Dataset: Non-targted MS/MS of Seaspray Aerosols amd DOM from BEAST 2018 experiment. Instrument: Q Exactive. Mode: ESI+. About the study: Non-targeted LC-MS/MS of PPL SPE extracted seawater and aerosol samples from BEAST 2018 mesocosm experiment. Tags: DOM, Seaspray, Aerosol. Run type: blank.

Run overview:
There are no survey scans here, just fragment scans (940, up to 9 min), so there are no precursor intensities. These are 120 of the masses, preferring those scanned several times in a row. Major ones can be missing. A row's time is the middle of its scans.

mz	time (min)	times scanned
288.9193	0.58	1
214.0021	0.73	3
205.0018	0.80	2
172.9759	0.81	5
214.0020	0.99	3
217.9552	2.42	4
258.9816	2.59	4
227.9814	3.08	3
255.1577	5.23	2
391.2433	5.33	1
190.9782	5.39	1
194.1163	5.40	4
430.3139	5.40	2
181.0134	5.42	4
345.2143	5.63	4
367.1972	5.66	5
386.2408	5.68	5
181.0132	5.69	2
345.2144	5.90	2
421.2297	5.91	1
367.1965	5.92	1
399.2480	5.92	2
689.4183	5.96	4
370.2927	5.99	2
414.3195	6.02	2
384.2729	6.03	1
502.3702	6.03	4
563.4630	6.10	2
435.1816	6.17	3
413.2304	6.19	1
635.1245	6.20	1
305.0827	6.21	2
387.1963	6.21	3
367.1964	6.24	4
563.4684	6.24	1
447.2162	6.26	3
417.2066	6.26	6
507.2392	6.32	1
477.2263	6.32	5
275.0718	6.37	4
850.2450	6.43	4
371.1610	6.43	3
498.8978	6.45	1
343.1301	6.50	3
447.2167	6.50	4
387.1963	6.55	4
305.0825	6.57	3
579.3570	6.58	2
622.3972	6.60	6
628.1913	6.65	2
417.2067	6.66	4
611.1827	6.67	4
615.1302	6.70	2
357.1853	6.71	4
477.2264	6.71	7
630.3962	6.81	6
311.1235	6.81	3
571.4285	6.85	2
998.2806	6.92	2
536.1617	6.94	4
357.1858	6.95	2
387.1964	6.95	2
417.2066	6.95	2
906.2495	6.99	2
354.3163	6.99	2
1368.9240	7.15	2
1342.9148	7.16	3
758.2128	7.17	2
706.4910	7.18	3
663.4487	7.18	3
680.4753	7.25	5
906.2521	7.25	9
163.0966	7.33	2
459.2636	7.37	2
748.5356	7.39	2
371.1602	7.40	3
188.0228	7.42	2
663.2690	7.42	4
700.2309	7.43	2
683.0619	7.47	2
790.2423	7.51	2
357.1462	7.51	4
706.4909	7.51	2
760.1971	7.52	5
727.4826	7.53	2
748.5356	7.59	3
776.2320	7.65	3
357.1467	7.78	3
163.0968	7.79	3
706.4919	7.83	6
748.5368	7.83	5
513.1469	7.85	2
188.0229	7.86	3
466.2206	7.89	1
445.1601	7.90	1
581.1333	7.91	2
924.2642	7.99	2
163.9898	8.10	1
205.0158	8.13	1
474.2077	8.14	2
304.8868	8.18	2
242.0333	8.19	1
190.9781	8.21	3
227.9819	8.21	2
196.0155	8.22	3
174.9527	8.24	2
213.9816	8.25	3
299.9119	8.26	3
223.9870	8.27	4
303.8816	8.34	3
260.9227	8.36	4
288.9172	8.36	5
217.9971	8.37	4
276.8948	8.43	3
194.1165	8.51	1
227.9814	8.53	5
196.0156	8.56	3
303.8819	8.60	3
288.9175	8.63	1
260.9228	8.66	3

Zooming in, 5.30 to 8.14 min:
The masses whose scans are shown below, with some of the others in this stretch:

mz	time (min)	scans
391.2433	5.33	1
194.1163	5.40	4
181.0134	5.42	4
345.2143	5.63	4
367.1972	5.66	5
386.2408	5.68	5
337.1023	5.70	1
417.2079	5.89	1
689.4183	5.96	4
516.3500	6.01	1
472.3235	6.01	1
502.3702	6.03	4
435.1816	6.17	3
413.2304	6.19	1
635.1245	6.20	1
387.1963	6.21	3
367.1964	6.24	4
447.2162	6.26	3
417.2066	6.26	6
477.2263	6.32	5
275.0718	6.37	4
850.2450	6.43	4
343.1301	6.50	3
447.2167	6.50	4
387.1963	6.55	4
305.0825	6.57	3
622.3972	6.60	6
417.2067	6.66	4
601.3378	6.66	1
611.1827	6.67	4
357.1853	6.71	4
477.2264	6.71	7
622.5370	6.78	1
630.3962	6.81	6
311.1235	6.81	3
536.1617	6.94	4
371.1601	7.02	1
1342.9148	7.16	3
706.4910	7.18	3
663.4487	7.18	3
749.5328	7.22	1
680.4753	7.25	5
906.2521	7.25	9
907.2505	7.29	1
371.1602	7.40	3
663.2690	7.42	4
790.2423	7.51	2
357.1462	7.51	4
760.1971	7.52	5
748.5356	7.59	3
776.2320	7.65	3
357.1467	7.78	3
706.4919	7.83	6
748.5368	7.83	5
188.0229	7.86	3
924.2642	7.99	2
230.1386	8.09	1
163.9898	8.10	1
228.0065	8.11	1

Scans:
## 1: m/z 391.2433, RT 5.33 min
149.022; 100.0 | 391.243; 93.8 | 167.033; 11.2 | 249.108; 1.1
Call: Likely formula C21H36O5 ([M+Na]+, ion C21H36NaO5+).
Fragment ions:
- m/z 391.243 C21H36NaO5+ precursor
- m/z 167.033 C8H7O4+
- m/z 149.022 C8H5O3+
Candidates for C21H36O5 [M+Na]+, with the chance of each:
- CCCCCCCc1ccc(OCCOCCOCCOCCO)cc1 (in silico): 0.11
- OCCCCCCCCCc1ccc(OCCOCCOCCO)cc1 (in silico): 0.07
- something else: 0.82

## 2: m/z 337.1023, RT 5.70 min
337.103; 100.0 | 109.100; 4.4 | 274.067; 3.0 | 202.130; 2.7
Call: Tentative composition C18H18NaO5+.

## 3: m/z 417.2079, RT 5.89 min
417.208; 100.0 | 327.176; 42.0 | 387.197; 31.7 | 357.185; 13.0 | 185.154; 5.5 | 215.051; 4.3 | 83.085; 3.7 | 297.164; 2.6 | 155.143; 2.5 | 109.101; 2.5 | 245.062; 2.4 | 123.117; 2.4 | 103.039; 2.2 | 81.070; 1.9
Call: Likely formula C18H34O9 ([M+Na]+, ion C18H34NaO9+). This ion alone may not settle the call.
Fragment ions:
- m/z 417.208 C18H34NaO9+ precursor
- m/z 387.197 C17H32NaO8+ (CH2O lost)
- m/z 357.185 C16H30NaO7+ (C2H4O2 lost)
- m/z 327.176 C15H28NaO6+ (C3H6O3 lost)
- m/z 297.164 C14H26NaO5+
- m/z 245.062 C8H14NaO7+
- m/z 215.051 C7H12NaO6+
- m/z 155.143 C10H19O+
- m/z 123.117 C9H15+
- m/z 109.101 C8H13+
- m/z 103.039 C4H7O3+
- m/z 83.085 C6H11+
- m/z 81.070 C6H9+

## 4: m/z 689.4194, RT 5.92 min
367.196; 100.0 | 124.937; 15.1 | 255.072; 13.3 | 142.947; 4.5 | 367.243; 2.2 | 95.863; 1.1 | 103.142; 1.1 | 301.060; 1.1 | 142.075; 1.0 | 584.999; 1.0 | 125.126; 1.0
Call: Tentative formulas, best first: C35H67N2O5P2S+, score 0.21.

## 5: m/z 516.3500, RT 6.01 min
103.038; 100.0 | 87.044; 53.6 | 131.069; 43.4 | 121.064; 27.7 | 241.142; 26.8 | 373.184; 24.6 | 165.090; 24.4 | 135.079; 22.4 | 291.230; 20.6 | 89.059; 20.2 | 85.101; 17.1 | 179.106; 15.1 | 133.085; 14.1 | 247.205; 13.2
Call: Tentatively CCCCCCCCCc1ccc(OCCOCCOCCOCCOCCOCC(=O)O)cc1 or a related isomer (C27H46O8, [M+NH4]+).
Fragment ions:
- m/z 373.184 C18H29O8+
- m/z 291.230 C19H31O2+
- m/z 247.205 C17H27O+
- m/z 241.142 C13H21O4+
- m/z 179.106 C11H15O2+
- m/z 165.090 C10H13O2+
- m/z 135.079 C9H11O+
- m/z 131.069 C6H11O3+
- m/z 121.064 C8H9O+
- m/z 103.038 C4H7O3+
- m/z 87.044 C4H7O2+
- m/z 85.101 C6H13+
Candidates for C27H46O8 [M+NH4]+, with the chance of each:
- CCCCCCCCCc1ccc(OCCOCCOCCOCCOCCOCC(=O)O)cc1: 0.42
- CCC(C)CCC(CC)c1ccc(OCCOCCOCCOCCOCCOCC(=O)O)cc1: 0.08
- something else: 0.50

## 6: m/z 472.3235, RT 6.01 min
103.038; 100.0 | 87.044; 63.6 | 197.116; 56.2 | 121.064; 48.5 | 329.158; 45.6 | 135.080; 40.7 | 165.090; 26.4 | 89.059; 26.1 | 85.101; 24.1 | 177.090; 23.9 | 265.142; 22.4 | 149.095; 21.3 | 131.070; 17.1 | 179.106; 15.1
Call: Tentatively CCCCCCCCCc1ccc(OCCOCCOCCOCCOCC(=O)O)cc1 or a related isomer (C25H42O7, [M+NH4]+).
Fragment ions:
- m/z 329.158 C16H25O7+
- m/z 197.116 C11H17O3+
- m/z 179.106 C11H15O2+
- m/z 177.090 C11H13O2+
- m/z 165.090 C10H13O2+
- m/z 149.095 C10H13O+
- m/z 135.080 C9H11O+
- m/z 131.070 C6H11O3+
- m/z 121.064 C8H9O+
- m/z 103.038 C4H7O3+
- m/z 87.044 C4H7O2+
- m/z 85.101 C6H13+
Candidates for C25H42O7 [M+NH4]+, with the chance of each:
- CCCCCCCCCc1ccc(OCCOCCOCCOCCOCC(=O)O)cc1: 0.21
- CCC(C)CCC(CC)c1ccc(OCCOCCOCCOCCOCC(=O)O)cc1: 0.09
- CCCCCCC(C)(C)c1ccc(OCCOCCOCCOCCOCC(=O)O)cc1 (in silico): 0.05
- something else: 0.65

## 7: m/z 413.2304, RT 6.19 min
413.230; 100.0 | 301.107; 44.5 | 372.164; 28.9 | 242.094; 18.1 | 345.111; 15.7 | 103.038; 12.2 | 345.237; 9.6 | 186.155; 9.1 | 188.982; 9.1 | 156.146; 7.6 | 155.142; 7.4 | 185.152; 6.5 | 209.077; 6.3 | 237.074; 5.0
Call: Not annotated.

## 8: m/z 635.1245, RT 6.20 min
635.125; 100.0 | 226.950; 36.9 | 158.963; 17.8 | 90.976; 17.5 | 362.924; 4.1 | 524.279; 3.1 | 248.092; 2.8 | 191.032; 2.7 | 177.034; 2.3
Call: Likely inorganic or metal-containing ion.

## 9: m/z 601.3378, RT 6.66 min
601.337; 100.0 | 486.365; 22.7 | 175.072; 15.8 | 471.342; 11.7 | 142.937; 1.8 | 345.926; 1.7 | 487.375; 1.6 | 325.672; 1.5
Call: Tentative composition C36H51NaO4P+. This ion alone may not settle the call.

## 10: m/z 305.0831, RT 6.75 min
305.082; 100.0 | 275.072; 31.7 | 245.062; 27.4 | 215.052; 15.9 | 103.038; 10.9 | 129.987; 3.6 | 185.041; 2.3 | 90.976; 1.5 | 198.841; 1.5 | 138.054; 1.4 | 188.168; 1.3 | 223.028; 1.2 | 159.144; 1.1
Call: Tentative composition C10H18NaO9+.
Fragment ions:
- m/z 305.082 C10H18NaO9+ precursor
- m/z 275.072 C9H16NaO8+ (CH2O lost)
- m/z 245.062 C8H14NaO7+ (C2H4O2 lost)
- m/z 215.052 C7H12NaO6+ (C3H6O3 lost)
- m/z 185.041 C6H10NaO5+
- m/z 103.038 C4H7O3+

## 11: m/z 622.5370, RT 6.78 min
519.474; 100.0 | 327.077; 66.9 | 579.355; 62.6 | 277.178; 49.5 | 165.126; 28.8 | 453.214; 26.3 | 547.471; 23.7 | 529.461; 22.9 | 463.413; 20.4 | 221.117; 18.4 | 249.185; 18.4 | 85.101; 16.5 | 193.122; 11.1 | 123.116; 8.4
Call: Tentative composition C38H72NO5+. A better scan would help confirm this.
Fragment ions:
- m/z 519.474 C34H63O3+
- m/z 463.413 C30H55O3+
- m/z 277.178 C17H25O3+
- m/z 249.185 C16H25O2+
- m/z 193.122 C12H17O2+
- m/z 165.126 C11H17O+
- m/z 123.116 C9H15+
- m/z 85.101 C6H13+

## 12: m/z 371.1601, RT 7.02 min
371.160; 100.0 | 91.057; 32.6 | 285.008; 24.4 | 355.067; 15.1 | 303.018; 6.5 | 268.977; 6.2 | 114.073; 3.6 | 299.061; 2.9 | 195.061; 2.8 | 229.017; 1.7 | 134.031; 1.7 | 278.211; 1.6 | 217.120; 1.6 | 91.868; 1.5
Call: Likely siloxane background ion.

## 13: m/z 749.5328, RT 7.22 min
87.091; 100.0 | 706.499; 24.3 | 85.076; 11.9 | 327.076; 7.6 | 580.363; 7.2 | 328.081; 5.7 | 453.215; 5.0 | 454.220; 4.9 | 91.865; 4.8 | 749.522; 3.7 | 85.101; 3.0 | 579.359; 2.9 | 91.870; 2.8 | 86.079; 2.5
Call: No annotation.

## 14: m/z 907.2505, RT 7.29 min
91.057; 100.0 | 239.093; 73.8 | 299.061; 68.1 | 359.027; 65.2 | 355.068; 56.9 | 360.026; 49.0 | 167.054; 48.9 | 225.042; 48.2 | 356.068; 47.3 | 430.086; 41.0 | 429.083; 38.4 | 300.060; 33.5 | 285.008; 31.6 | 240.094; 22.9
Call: Likely siloxane background ion.

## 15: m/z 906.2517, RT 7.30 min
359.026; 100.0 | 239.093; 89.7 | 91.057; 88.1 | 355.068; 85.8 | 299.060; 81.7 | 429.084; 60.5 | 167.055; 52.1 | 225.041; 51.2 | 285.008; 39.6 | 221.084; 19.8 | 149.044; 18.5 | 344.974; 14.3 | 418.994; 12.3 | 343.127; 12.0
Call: Likely siloxane background ion.

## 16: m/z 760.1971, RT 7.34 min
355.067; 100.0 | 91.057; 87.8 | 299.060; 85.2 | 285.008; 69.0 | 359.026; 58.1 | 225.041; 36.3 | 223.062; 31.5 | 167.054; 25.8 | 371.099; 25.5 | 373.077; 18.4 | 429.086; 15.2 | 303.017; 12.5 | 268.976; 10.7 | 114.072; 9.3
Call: Likely siloxane background ion.

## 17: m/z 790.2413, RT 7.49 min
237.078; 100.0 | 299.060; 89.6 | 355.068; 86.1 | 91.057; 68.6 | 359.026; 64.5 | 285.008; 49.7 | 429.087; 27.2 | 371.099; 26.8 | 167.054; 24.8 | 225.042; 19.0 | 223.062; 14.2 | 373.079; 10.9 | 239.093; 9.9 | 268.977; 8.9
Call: Likely siloxane background ion.

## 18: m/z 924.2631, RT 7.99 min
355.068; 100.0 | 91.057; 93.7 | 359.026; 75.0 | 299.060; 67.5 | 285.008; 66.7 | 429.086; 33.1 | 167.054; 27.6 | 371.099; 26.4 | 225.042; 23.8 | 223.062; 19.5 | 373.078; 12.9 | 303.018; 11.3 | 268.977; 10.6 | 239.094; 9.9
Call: Likely siloxane background ion.

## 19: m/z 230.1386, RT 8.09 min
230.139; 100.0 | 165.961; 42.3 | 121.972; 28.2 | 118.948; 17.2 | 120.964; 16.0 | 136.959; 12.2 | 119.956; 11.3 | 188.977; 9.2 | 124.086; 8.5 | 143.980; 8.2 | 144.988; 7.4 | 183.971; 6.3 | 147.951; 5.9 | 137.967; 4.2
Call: Tentative composition C12H16N5+. This spectrum alone may not be enough to confirm it. Much of the strong signal is not assigned to this ion.

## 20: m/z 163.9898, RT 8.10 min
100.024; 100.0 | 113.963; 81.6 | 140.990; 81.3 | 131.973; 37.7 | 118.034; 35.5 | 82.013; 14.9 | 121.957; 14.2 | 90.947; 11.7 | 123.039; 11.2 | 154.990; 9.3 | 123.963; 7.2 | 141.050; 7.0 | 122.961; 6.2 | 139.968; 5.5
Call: Probably not a sample metabolite as such: iron adduct ion, FeC5H6N3+.

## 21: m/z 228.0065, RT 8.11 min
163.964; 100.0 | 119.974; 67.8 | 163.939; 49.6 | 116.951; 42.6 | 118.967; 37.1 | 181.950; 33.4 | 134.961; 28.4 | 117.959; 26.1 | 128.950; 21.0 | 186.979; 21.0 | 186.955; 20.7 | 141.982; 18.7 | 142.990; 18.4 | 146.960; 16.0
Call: Likely inorganic or metal-containing ion.

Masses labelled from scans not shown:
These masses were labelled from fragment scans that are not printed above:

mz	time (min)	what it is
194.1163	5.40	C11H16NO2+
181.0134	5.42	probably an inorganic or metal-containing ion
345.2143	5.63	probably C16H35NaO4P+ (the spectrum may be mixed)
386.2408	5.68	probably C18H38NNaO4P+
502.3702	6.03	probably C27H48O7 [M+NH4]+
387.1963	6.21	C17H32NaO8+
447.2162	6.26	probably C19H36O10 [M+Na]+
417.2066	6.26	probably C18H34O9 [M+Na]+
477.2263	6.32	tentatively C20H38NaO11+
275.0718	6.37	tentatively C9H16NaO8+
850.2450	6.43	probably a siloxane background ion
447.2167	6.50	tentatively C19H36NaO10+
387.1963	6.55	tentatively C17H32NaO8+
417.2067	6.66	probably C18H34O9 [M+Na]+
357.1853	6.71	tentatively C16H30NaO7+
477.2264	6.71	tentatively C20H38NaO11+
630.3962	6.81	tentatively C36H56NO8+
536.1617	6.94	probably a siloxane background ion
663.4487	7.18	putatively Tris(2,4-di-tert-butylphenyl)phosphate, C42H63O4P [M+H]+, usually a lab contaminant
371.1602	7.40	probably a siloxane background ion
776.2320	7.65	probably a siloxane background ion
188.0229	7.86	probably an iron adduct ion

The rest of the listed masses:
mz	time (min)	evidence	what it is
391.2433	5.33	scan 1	probably C21H36O5 [M+Na]+
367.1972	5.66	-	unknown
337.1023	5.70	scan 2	tentatively C18H18NaO5+
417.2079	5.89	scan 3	probably C18H34O9 [M+Na]+
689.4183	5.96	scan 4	unknown
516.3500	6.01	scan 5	tentatively CCCCCCCCCc1ccc(OCCOCCOCCOCCOCCOCC(=O)O)cc1 or an isomer, C27H46O8 [M+NH4]+, usually a lab contaminant
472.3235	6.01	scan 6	tentatively CCCCCCCCCc1ccc(OCCOCCOCCOCCOCC(=O)O)cc1 or an isomer, C25H42O7 [M+NH4]+, usually a lab contaminant
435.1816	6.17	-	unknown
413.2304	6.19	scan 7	unknown
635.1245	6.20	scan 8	probably an inorganic or metal-containing ion
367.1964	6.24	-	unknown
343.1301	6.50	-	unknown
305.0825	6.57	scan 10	tentatively C10H18NaO9+
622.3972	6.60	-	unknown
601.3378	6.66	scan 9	tentatively C36H51NaO4P+
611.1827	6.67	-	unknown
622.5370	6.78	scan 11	tentatively C38H72NO5+
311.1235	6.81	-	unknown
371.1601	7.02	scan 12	probably a siloxane background ion
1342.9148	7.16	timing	probably [2M+NH4]+ of the molecule that gives 663.4487 (putatively Tris(2,4-di-tert-butylphenyl)phosphate), usually a lab contaminant
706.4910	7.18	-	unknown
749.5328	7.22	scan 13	unknown
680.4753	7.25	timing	probably [M+NH4]+ of the molecule that gives 663.4487 (putatively Tris(2,4-di-tert-butylphenyl)phosphate), usually a lab contaminant
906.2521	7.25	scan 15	probably a siloxane background ion
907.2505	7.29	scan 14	probably a siloxane background ion
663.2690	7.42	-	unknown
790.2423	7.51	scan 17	probably a siloxane background ion
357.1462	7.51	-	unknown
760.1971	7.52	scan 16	probably a siloxane background ion
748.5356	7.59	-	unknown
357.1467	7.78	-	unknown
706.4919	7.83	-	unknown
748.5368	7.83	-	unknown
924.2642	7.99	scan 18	probably a siloxane background ion
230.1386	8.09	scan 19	tentatively C12H16N5+ (the spectrum may be mixed)
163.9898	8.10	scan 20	probably an iron adduct ion
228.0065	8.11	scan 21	probably an inorganic or metal-containing ion

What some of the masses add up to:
- At 7.18 min, 3 masses probably come from one molecule, putatively Tris(2,4-di-tert-butylphenyl)phosphate (C42H63O4P), usually a lab contaminant: 663.4487 [M+H]+, 680.4753 [M+NH4]+ and 1342.9148 [2M+NH4]+.